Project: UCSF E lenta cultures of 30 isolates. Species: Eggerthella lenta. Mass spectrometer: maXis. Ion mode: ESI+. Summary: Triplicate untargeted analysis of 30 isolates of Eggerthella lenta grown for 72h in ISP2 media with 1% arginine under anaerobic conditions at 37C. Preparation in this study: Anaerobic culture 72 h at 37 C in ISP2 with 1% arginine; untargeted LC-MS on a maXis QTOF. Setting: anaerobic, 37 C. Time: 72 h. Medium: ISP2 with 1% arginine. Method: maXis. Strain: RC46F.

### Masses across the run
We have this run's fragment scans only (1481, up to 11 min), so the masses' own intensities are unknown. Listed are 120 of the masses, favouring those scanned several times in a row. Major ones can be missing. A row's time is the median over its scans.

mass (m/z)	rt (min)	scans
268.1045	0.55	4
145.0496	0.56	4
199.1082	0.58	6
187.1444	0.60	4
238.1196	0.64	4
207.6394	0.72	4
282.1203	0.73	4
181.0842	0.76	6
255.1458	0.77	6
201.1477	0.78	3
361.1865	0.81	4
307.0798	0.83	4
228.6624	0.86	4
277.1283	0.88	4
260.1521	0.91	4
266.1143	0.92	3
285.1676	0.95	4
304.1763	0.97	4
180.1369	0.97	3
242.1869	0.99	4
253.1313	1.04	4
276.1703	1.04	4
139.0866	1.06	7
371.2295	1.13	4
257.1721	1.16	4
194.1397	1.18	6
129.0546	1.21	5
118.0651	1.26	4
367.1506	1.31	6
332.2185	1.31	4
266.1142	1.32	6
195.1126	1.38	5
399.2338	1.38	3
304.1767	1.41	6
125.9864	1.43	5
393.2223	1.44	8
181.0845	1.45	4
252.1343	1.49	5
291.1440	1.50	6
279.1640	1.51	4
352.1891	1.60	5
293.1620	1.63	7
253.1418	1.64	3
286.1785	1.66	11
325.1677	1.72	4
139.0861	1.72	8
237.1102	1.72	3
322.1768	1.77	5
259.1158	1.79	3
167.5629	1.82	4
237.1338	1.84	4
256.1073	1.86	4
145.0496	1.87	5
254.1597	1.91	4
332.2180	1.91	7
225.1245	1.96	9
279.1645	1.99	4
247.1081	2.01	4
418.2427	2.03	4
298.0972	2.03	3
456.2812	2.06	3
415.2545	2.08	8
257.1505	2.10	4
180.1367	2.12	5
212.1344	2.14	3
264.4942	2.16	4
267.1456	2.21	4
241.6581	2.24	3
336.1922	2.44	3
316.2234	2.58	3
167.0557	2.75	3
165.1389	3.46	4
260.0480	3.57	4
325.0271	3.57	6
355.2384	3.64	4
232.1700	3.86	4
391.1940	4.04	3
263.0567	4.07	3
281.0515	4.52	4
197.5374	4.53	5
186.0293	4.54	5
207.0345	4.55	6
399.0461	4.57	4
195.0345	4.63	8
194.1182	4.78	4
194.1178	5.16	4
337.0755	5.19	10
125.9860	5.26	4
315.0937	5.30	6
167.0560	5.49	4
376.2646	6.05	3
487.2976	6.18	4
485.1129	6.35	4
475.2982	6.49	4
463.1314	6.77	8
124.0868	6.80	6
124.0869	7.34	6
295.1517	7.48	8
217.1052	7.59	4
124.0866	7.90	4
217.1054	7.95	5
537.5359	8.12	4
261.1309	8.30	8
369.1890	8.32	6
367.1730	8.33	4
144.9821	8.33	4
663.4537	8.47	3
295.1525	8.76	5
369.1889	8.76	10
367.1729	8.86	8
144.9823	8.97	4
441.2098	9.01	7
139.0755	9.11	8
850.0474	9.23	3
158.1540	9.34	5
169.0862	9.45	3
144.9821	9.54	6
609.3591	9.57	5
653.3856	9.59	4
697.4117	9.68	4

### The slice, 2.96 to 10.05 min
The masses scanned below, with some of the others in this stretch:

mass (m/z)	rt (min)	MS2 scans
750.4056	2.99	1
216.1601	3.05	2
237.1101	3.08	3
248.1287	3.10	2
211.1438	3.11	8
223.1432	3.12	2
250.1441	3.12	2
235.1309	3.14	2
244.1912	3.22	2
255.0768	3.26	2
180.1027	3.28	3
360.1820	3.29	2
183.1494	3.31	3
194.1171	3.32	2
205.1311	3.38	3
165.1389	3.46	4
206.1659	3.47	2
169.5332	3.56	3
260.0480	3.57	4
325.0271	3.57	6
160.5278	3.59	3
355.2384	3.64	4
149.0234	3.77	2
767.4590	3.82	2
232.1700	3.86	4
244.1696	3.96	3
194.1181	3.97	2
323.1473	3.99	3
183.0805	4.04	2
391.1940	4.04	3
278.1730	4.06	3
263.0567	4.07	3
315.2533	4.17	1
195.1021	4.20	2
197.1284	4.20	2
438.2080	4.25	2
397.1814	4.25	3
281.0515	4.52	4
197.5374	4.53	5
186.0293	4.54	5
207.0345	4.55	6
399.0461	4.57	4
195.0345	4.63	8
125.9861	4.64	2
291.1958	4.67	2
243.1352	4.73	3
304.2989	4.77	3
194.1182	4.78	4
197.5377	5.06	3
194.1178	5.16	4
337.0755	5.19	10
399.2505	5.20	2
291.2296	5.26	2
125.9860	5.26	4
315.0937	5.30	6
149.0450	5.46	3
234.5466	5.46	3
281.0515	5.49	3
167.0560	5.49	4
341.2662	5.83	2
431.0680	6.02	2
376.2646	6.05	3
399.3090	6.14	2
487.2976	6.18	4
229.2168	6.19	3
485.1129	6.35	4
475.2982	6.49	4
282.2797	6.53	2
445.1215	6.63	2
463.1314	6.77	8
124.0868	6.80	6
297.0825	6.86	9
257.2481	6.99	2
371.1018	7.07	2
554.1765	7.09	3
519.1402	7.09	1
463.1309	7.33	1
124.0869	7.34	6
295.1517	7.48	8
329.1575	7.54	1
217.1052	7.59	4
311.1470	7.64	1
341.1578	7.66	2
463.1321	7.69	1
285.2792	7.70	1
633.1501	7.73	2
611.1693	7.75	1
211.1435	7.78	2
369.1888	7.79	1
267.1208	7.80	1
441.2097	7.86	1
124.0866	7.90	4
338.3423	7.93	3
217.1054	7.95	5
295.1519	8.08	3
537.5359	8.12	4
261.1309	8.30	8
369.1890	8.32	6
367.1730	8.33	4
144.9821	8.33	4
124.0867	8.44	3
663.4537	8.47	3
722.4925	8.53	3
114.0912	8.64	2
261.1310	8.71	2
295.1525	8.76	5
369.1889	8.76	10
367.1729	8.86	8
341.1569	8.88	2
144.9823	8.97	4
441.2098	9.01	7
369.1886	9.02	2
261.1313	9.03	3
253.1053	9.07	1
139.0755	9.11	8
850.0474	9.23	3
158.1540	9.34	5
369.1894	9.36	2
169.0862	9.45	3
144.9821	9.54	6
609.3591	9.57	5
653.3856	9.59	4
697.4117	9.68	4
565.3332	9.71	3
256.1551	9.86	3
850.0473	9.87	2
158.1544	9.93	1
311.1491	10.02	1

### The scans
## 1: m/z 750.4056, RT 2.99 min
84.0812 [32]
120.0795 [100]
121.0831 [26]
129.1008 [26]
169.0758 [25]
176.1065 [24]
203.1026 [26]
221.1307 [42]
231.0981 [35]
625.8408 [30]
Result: Small ions: 84.0812 C5H10N+. Often a marker: 84.0812 (lysine or pipecolate immonium); isomers are possible.

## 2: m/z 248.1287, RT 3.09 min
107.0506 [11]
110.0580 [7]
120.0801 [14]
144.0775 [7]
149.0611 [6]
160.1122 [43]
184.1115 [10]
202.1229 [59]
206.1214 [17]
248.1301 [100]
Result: Likely formula C14H17NO3 ([M+H]+, ion C14H18NO3+). Confidence 0.94.
Peak formulas, by exact mass: m/z 120.0801 C8H10N+; m/z 160.1122 C11H14N+ (loss of C3H4O3); m/z 184.1115 C13H14N+ (loss of CH2O2 + H2O); m/z 202.1229 C13H16NO+ (loss of CH2O2); m/z 248.1301 C14H18NO3+ (precursor)
Possible structures for C14H17NO3 [M+H]+ (probability): 2-(4-oxopent-2-en-2-ylamino)-3-phenylpropanoic acid, CC(=O)C=C(C)NC(Cc1ccccc1)C(=O)O 44%; other 56%

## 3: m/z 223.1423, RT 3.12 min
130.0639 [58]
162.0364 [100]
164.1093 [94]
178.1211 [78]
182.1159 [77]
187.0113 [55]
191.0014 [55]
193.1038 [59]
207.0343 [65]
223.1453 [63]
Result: Losses from the precursor: CH3NO to 178.1211.

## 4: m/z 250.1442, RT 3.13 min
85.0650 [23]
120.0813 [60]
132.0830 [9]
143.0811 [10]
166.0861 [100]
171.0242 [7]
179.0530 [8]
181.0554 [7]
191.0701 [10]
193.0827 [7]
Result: Ion formula C14H20NO3+; adduct and structure open. Confidence 1.00.
Peak formulas, by exact mass: m/z 85.0650 C5H9O+; m/z 120.0813 C8H10N+; m/z 166.0861 C9H12NO2+ (loss of C5H8O); m/z 191.0701 C11H11O3+ (loss of C3H9N)

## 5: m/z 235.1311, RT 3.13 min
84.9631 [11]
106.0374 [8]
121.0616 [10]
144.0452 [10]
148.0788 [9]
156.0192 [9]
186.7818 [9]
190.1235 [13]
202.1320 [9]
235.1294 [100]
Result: Best ion formula, uncertain: C12H20NaO3+. Another ion of the same compound would help confirm this.

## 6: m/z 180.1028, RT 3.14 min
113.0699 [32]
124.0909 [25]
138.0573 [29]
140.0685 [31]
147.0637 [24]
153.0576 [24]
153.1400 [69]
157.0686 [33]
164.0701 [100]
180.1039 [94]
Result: No annotation.

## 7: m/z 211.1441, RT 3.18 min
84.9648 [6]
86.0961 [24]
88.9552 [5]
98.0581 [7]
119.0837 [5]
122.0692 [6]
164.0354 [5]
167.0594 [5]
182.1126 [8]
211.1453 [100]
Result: Best ion formula, uncertain: C11H19N2O2+.

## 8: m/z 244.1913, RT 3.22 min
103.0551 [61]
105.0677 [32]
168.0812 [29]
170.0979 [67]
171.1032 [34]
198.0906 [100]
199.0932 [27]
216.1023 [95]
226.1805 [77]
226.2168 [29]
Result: Ion formula C13H26NO3+; adduct and structure open. Much of the strong signal is not assigned to this ion.

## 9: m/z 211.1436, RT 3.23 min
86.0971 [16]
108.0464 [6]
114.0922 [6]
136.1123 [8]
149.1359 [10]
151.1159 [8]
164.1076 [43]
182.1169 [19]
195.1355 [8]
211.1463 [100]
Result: Losses from the precursor: C2H5NO2 to 136.1123. Small ions: 164.1076 C10H14NO+, 136.1123 C9H14N+, 114.0922 C6H12NO+, 86.0971 C5H12N+. Often a marker: 86.0971 (leucine or isoleucine immonium); isomers are possible. Candidate ion formulas, none certain: C11H19N2O2+, score 0.16.

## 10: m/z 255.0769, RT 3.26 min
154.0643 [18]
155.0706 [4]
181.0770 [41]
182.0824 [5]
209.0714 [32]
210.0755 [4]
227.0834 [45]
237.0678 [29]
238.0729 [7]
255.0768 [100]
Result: Likely formula C14H10N2O3 ([M+H]+, ion C14H11N2O3+). Confidence 0.96.
Peak formulas, by exact mass: m/z 181.0770 C12H9N2+ (loss of C2H2O3); m/z 209.0714 C13H9N2O+ (loss of CH2O2); m/z 227.0834 C13H11N2O2+ (loss of CO); m/z 237.0678 C14H9N2O2+ (loss of H2O); m/z 255.0768 C14H11N2O3+ (precursor)
Possible structures for C14H10N2O3 [M+H]+ (probability): 9H-Pyrido(3,4-b)indole-3-carboxylic acid, 1-acetyl-, CC(=O)c1nc(C(=O)O)cc2c1[nH]c1ccccc12 15%; O=C(O)c1cc2c([nH]c3ccccc32)c(C=CO)n1 (in silico) 10%; other 75%

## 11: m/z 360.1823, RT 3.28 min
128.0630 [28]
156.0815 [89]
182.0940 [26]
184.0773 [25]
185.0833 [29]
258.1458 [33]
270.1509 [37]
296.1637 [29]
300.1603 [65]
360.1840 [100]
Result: Losses from the precursor: C2H4O2 to 300.1603. Small ions: 156.0815 C11H10N+.

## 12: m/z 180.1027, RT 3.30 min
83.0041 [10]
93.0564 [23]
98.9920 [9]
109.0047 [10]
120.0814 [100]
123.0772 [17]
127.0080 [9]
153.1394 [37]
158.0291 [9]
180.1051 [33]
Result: Likely formula C10H13NO2 ([M+H]+, ion C10H14NO2+). Confidence 0.86.
Peak formulas, by exact mass: m/z 120.0814 C8H10N+ (loss of C2H4O2)

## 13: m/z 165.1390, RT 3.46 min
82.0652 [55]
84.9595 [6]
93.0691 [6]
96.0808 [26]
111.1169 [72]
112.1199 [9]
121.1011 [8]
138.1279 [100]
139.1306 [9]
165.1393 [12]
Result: Likely formula C10H16N2 ([M+H]+, ion C10H17N2+). Confidence 0.96.
Peak formulas, by exact mass: m/z 82.0652 C5H8N+ (loss of C5H9N); m/z 93.0691 C7H9+ (loss of C3H8N2); m/z 96.0808 C6H10N+ (loss of C4H7N); m/z 111.1169 C8H15+ (loss of C2H2N2); m/z 121.1011 C9H13+ (loss of CH4N2); m/z 138.1279 C9H16N+ (loss of HCN); m/z 165.1393 C10H17N2+ (precursor)

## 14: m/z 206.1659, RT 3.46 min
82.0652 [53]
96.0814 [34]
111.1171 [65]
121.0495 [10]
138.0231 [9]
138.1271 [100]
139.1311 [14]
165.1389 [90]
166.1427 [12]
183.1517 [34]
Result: Ion formula C12H20N3+; adduct and structure open. Another ion of the same compound would help confirm this. Confidence 0.95.
Peak formulas, by exact mass: m/z 82.0652 C5H8N+; m/z 96.0814 C6H10N+; m/z 111.1171 C8H15+ (loss of C4H5N3); m/z 138.1271 C9H16N+ (loss of C3H4N2); m/z 165.1389 C10H17N2+ (loss of C2H3N)

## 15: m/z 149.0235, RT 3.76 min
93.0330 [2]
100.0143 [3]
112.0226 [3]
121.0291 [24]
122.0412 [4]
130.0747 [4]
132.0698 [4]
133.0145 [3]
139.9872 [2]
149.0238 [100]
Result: Ion formula C8H5O3+; adduct and structure open. Confidence 0.97.
Peak formulas, by exact mass: m/z 93.0330 C6H5O+ (loss of C2O2); m/z 121.0291 C7H5O2+ (loss of CO); m/z 149.0238 C8H5O3+ (precursor)

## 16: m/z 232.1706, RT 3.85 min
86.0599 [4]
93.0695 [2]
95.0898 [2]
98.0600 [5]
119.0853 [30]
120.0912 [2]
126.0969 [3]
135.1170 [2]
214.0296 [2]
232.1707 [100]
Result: Ion formula C15H22NO+; adduct and structure open. Confidence 0.99.
Peak formulas, by exact mass: m/z 86.0599 C4H8NO+; m/z 93.0695 C7H9+; m/z 98.0600 C5H8NO+; m/z 119.0853 C9H11+; m/z 135.1170 C10H15+ (loss of C5H7NO); m/z 232.1707 C15H22NO+ (precursor)

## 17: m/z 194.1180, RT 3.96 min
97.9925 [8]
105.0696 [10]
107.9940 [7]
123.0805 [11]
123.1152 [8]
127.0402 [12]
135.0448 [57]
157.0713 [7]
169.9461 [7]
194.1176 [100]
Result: Ion formula C11H16NO2+; adduct and structure open. Confidence 0.97.
Peak formulas, by exact mass: m/z 105.0696 C8H9+ (loss of C3H7NO2); m/z 123.0805 C8H11O+ (loss of C3H5NO); m/z 135.0448 C8H7O2+ (loss of C3H9N); m/z 194.1176 C11H16NO2+ (precursor)

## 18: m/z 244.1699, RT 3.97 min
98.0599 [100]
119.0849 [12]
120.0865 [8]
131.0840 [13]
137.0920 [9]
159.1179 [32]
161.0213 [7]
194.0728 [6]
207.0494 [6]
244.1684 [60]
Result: Ion formula C16H22NO+; adduct and structure open. Confidence 0.93.
Peak formulas, by exact mass: m/z 98.0599 C5H8NO+; m/z 119.0849 C9H11+; m/z 159.1179 C12H15+ (loss of C4H7NO); m/z 244.1684 C16H22NO+ (precursor)

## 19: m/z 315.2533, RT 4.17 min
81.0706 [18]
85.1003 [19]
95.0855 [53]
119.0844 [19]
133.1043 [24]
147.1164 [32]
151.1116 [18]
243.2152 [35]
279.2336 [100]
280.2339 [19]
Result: Ion formula C18H35O4+; adduct and structure open. Confidence 1.00.
Peak formulas, by exact mass: m/z 81.0706 C6H9+; m/z 95.0855 C7H11+; m/z 147.1164 C11H15+; m/z 151.1116 C10H15O+; m/z 279.2336 C18H31O2+ (loss of 2 H2O)

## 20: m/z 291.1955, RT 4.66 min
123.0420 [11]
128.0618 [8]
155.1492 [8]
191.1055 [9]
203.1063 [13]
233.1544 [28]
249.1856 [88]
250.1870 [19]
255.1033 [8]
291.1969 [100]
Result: Ion formula C18H27O3+; adduct and structure open. Confidence 0.93.
Peak formulas, by exact mass: m/z 203.1063 C13H15O2+ (loss of C5H12O); m/z 233.1544 C15H21O2+ (loss of C3H6O); m/z 249.1856 C16H25O2+ (loss of C2H2O); m/z 291.1969 C18H27O3+ (precursor)

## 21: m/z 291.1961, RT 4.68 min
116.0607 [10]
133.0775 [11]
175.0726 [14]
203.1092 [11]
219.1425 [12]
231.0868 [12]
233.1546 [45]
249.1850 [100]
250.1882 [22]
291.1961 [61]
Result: Ion formula C18H27O3+; adduct and structure open. Confidence 0.95.
Peak formulas, by exact mass: m/z 233.1546 C15H21O2+ (loss of C3H6O); m/z 249.1850 C16H25O2+ (loss of C2H2O); m/z 291.1961 C18H27O3+ (precursor)

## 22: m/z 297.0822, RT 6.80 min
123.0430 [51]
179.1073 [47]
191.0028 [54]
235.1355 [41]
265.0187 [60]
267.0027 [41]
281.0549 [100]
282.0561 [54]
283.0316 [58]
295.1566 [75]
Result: Best ion formula, uncertain: C12H13F3N2NaO2+. A better scan would help confirm this. Much of the strong signal is not assigned to this ion.

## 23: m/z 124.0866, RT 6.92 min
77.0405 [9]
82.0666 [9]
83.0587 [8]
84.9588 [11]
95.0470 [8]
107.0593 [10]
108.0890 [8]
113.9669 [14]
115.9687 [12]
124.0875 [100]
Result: Best ion formula, uncertain: C6H10N3+.

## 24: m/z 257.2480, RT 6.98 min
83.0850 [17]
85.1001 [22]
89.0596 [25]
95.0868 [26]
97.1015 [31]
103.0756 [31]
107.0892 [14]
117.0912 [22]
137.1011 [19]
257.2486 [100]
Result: Ion formula C16H33O2+; adduct and structure open.

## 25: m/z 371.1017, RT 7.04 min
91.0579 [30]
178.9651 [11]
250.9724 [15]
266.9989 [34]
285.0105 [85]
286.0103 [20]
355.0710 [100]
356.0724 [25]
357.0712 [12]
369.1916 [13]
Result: Likely siloxane background ion. Confidence 0.95.

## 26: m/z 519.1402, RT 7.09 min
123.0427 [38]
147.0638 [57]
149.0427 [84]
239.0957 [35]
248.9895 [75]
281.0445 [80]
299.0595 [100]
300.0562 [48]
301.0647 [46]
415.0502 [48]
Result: Likely siloxane background ion. A better scan would help confirm this. Confidence 0.93.

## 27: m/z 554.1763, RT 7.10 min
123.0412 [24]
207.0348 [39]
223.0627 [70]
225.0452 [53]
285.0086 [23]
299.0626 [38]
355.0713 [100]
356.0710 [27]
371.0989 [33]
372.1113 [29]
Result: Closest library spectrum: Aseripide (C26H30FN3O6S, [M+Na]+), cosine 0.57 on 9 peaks; too weak to name it.

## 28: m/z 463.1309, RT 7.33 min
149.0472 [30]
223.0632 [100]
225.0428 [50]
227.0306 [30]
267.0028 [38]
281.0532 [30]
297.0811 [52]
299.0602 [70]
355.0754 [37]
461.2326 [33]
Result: Not annotated.

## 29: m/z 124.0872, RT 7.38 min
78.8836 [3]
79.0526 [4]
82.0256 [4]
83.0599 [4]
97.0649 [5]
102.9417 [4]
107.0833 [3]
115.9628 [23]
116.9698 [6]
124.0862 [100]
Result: Ion formula C6H10N3+; adduct and structure open. A better scan would help confirm this.

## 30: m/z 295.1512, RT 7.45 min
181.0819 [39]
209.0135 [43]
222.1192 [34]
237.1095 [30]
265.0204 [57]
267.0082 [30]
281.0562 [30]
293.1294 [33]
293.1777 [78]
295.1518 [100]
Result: Unassigned.

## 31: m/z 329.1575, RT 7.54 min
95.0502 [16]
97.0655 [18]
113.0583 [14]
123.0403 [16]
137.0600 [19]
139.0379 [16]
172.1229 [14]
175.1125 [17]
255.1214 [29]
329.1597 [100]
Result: Best ion formula, uncertain: C14H26NaO7+. Another ion of the same compound would help confirm this.

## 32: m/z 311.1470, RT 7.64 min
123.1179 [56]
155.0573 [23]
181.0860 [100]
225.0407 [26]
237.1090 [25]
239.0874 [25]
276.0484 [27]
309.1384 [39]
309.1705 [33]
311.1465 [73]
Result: Best ion formula, uncertain: C14H24NaO6+. A better scan would help confirm this.

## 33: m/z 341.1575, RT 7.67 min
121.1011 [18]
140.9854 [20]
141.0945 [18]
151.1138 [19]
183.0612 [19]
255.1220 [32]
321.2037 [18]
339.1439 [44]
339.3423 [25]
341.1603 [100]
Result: Small ions: 121.1011 C9H13+.

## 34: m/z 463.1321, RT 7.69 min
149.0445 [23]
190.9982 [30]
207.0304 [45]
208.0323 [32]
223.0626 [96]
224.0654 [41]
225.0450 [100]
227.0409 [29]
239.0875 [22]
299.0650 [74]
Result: Likely siloxane background ion. Confidence 0.84.

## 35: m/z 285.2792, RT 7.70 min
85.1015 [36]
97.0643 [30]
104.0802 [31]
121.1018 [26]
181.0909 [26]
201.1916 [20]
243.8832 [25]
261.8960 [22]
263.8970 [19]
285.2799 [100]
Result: Best ion formula, uncertain: C18H37O2+. Much of the strong signal is not assigned to this ion.

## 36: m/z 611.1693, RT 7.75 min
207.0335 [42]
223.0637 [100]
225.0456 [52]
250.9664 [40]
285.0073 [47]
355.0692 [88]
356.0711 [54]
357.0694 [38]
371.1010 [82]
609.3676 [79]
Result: No annotation.

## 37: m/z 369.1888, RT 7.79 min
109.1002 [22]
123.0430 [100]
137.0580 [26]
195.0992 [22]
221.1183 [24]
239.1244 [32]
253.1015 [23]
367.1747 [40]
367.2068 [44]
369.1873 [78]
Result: No annotation.

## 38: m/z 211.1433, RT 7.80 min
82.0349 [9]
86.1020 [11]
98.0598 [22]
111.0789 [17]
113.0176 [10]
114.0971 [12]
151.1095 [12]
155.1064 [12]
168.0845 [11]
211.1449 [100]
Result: Best ion formula, uncertain: C11H19N2O2+. A better scan would help confirm this.

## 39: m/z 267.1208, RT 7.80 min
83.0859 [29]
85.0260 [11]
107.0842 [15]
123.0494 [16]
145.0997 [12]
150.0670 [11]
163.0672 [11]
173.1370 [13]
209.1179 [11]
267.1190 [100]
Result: Best ion formula, uncertain: C12H20NaO5+.

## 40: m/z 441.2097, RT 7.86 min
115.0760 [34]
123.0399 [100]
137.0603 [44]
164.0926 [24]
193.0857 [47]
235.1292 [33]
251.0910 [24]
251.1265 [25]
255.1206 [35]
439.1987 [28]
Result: Small ions: 115.0760 C6H11O2+.

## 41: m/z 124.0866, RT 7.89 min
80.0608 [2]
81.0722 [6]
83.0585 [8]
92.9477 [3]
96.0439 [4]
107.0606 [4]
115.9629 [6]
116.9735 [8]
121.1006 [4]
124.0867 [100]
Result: Ion formula C6H10N3+; adduct and structure open. A better scan would help confirm this.

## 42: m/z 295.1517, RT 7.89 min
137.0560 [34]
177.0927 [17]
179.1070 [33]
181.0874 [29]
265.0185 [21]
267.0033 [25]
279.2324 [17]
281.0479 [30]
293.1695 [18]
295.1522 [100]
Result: No annotation.

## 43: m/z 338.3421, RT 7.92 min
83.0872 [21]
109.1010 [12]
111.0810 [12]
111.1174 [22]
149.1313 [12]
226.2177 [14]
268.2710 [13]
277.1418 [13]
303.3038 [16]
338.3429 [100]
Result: Best ion formula, uncertain: C22H44NO+.

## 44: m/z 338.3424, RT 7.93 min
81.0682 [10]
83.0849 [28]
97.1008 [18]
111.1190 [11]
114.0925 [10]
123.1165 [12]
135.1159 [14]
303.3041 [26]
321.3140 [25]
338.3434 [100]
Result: Likely formula C22H43NO ([M+H]+, ion C22H44NO+). Confidence 0.94. Likely class: Fatty Acyls.
Peak formulas, by exact mass: m/z 83.0849 C6H11+; m/z 97.1008 C7H13+; m/z 114.0925 C6H12NO+; m/z 123.1165 C9H15+; m/z 303.3041 C22H39+ (loss of H2O + NH3); m/z 321.3140 C22H41O+ (loss of NH3); m/z 338.3434 C22H44NO+ (precursor)

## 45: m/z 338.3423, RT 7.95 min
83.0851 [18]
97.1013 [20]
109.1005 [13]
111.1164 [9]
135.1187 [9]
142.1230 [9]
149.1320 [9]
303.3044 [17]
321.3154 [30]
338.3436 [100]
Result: Likely formula C22H43NO ([M+H]+, ion C22H44NO+). Confidence 0.97. Likely class: Fatty Acyls.
Peak formulas, by exact mass: m/z 83.0851 C6H11+; m/z 97.1013 C7H13+; m/z 109.1005 C8H13+; m/z 111.1164 C8H15+; m/z 142.1230 C8H16NO+; m/z 149.1320 C11H17+; m/z 303.3044 C22H39+ (loss of H2O + NH3); m/z 321.3154 C22H41O+ (loss of NH3); m/z 338.3436 C22H44NO+ (precursor)

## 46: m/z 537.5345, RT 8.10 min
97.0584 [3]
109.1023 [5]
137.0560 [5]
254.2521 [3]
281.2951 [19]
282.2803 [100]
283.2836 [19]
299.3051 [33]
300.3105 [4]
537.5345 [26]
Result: Tentatively N-[2-(hexadecanoylamino)ethyl]hexadecanamide, CCCCCCCCCCCCCCCC(=O)NCCNC(=O)CCCCCCCCCCCCCCC or a related isomer (C34H68N2O2, [M+H]+). Confidence 0.64.
Peak formulas, by exact mass: m/z 109.1023 C8H13+; m/z 281.2951 C18H37N2+; m/z 282.2803 C18H36NO+; m/z 299.3051 C18H39N2O+; m/z 537.5345 C34H69N2O2+ (precursor)

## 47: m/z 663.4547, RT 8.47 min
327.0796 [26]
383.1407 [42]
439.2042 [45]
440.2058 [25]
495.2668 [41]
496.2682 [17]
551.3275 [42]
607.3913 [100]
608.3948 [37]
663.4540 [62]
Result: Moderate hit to Tris(2,4-di-tert-butylphenyl)phosphate, CC(C)(C)c1ccc(OP(=O)(Oc2ccc(C(C)(C)C)cc2C(C)(C)C)Oc2ccc(C(C)(C)C)cc2C(C)(C)C)c(C(C)(C)C)c1; C42H63O4P as [M+H]+. The formula is firmer than the structure.
Peak formulas, by exact mass: m/z 383.1407 C22H24O4P+; m/z 439.2042 C26H32O4P+; m/z 495.2668 C30H40O4P+; m/z 551.3275 C34H48O4P+; m/z 607.3913 C38H56O4P+ (loss of C4H8); m/z 663.4540 C42H64O4P+ (precursor)

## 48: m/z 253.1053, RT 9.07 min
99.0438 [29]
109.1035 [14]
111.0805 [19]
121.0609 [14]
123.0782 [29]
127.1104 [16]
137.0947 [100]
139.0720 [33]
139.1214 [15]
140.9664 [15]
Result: Best ion formula, uncertain: C11H18NaO5+. The call may need more than this one scan. Confidence 0.52.
Peak formulas, by exact mass: m/z 99.0438 C5H7O2+; m/z 111.0805 C7H11O+; m/z 123.0782 C6H12NaO+; m/z 137.0947 C7H14NaO+

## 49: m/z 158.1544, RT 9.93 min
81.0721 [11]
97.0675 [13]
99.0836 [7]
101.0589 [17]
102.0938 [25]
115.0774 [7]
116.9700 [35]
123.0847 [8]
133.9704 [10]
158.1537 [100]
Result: Best ion formula, uncertain: C9H20NO+. Much of the strong signal is not assigned to this ion.

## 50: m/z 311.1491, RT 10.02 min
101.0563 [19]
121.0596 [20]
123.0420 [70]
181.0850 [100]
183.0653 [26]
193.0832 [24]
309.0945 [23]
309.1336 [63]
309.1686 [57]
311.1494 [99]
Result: Unknown.

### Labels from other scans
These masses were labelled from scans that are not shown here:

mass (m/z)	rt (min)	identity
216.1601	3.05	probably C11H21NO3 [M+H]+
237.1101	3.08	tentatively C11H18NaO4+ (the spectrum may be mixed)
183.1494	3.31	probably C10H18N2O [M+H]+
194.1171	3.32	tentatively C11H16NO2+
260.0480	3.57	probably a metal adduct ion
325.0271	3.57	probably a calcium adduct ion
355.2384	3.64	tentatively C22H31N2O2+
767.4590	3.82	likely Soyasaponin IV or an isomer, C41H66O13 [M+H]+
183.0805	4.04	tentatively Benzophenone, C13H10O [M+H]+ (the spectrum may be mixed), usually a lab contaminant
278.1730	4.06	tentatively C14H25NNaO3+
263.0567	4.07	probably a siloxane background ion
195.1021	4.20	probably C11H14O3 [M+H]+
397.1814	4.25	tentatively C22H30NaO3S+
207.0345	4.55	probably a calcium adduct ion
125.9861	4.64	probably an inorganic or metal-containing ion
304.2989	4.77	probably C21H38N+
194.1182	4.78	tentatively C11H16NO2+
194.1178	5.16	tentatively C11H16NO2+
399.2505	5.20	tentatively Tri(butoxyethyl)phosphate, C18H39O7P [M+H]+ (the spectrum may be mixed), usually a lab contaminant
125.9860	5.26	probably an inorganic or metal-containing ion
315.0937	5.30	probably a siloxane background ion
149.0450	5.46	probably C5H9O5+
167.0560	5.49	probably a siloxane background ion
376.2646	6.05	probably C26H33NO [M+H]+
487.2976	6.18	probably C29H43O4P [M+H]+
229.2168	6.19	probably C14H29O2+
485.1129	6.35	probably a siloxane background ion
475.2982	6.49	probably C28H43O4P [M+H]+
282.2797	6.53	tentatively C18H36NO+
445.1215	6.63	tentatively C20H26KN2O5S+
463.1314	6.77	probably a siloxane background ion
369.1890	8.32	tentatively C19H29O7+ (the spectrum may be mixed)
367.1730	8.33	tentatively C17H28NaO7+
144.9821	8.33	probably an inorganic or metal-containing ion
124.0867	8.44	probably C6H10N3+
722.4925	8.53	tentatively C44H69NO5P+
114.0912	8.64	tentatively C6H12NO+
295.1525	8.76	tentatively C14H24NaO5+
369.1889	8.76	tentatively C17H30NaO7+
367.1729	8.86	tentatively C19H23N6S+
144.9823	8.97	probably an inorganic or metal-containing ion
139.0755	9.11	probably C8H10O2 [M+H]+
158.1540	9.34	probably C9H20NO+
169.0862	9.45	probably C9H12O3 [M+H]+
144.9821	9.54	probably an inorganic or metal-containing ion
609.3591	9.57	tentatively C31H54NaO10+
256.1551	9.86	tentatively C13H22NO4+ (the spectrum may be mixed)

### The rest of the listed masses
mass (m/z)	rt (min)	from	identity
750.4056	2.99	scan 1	no label
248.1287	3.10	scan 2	probably C14H17NO3 [M+H]+
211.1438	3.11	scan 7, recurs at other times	tentatively C11H19N2O2+ (perhaps background, or a peak's tail)
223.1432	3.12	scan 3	no label
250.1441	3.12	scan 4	C14H20NO3+
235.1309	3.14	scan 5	tentatively C12H20NaO3+
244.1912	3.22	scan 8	probably C13H26NO3+ (the spectrum may be mixed)
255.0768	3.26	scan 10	probably C14H10N2O3 [M+H]+
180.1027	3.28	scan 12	probably C10H13NO2 [M+H]+
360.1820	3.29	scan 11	no label
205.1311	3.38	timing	probably [M+Na]+ of the molecule that gives 183.1494 (C10H18N2O)
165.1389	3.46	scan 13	probably C10H16N2 [M+H]+
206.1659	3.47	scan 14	probably C12H20N3+
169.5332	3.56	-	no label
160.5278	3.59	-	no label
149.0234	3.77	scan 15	C8H5O3+
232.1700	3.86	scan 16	C15H22NO+
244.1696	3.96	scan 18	C16H22NO+
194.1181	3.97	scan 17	C11H16NO2+
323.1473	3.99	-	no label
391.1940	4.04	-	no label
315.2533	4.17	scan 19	C18H35O4+
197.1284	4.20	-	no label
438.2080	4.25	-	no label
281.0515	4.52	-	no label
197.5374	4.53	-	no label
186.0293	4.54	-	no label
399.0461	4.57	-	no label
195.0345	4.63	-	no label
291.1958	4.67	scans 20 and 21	C18H27O3+
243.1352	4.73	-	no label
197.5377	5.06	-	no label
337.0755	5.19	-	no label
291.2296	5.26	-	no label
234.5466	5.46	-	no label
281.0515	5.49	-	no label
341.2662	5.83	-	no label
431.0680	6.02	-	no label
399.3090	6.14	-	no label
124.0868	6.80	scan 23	tentatively C6H10N3+
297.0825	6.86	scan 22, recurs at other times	tentatively C12H13F3N2NaO2+ (the spectrum may be mixed) (perhaps background, or a peak's tail)
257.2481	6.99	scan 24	probably C16H33O2+
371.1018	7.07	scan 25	probably a siloxane background ion
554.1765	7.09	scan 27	no label
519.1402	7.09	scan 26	probably a siloxane background ion
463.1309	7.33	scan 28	no label
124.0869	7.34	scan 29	probably C6H10N3+
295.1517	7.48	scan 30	no label
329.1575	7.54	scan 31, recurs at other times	tentatively C14H26NaO7+ (perhaps background, or a peak's tail)
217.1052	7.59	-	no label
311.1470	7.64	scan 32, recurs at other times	tentatively C14H24NaO6+ (perhaps background, or a peak's tail)
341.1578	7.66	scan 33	no label
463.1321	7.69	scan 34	probably a siloxane background ion
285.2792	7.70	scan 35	tentatively C18H37O2+ (the spectrum may be mixed)
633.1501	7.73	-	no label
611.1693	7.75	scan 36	no label
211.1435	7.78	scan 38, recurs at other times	tentatively C11H19N2O2+ (perhaps background, or a peak's tail)
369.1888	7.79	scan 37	no label
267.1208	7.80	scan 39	tentatively C12H20NaO5+
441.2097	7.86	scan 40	no label
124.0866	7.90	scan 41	probably C6H10N3+
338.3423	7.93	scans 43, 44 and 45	probably C22H43NO [M+H]+
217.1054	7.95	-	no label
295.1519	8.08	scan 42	no label
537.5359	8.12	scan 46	tentatively N-[2-(hexadecanoylamino)ethyl]hexadecanamide or an isomer, C34H68N2O2 [M+H]+, usually a lab contaminant
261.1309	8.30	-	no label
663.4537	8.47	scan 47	tentatively Tris(2,4-di-tert-butylphenyl)phosphate or an isomer, C42H63O4P [M+H]+, usually a lab contaminant
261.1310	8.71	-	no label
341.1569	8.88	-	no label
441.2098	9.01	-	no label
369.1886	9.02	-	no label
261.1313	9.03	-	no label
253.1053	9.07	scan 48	tentatively C11H18NaO5+
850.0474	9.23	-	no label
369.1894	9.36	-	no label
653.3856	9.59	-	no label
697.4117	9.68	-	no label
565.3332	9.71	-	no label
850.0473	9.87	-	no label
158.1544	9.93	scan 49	tentatively C9H20NO+ (the spectrum may be mixed)
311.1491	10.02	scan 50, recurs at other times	no label (perhaps background, or a peak's tail)

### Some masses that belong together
- At 3.31 min, 2 masses probably come from one molecule, C10H18N2O: 183.1494 [M+H]+ and 205.1311 [M+Na]+.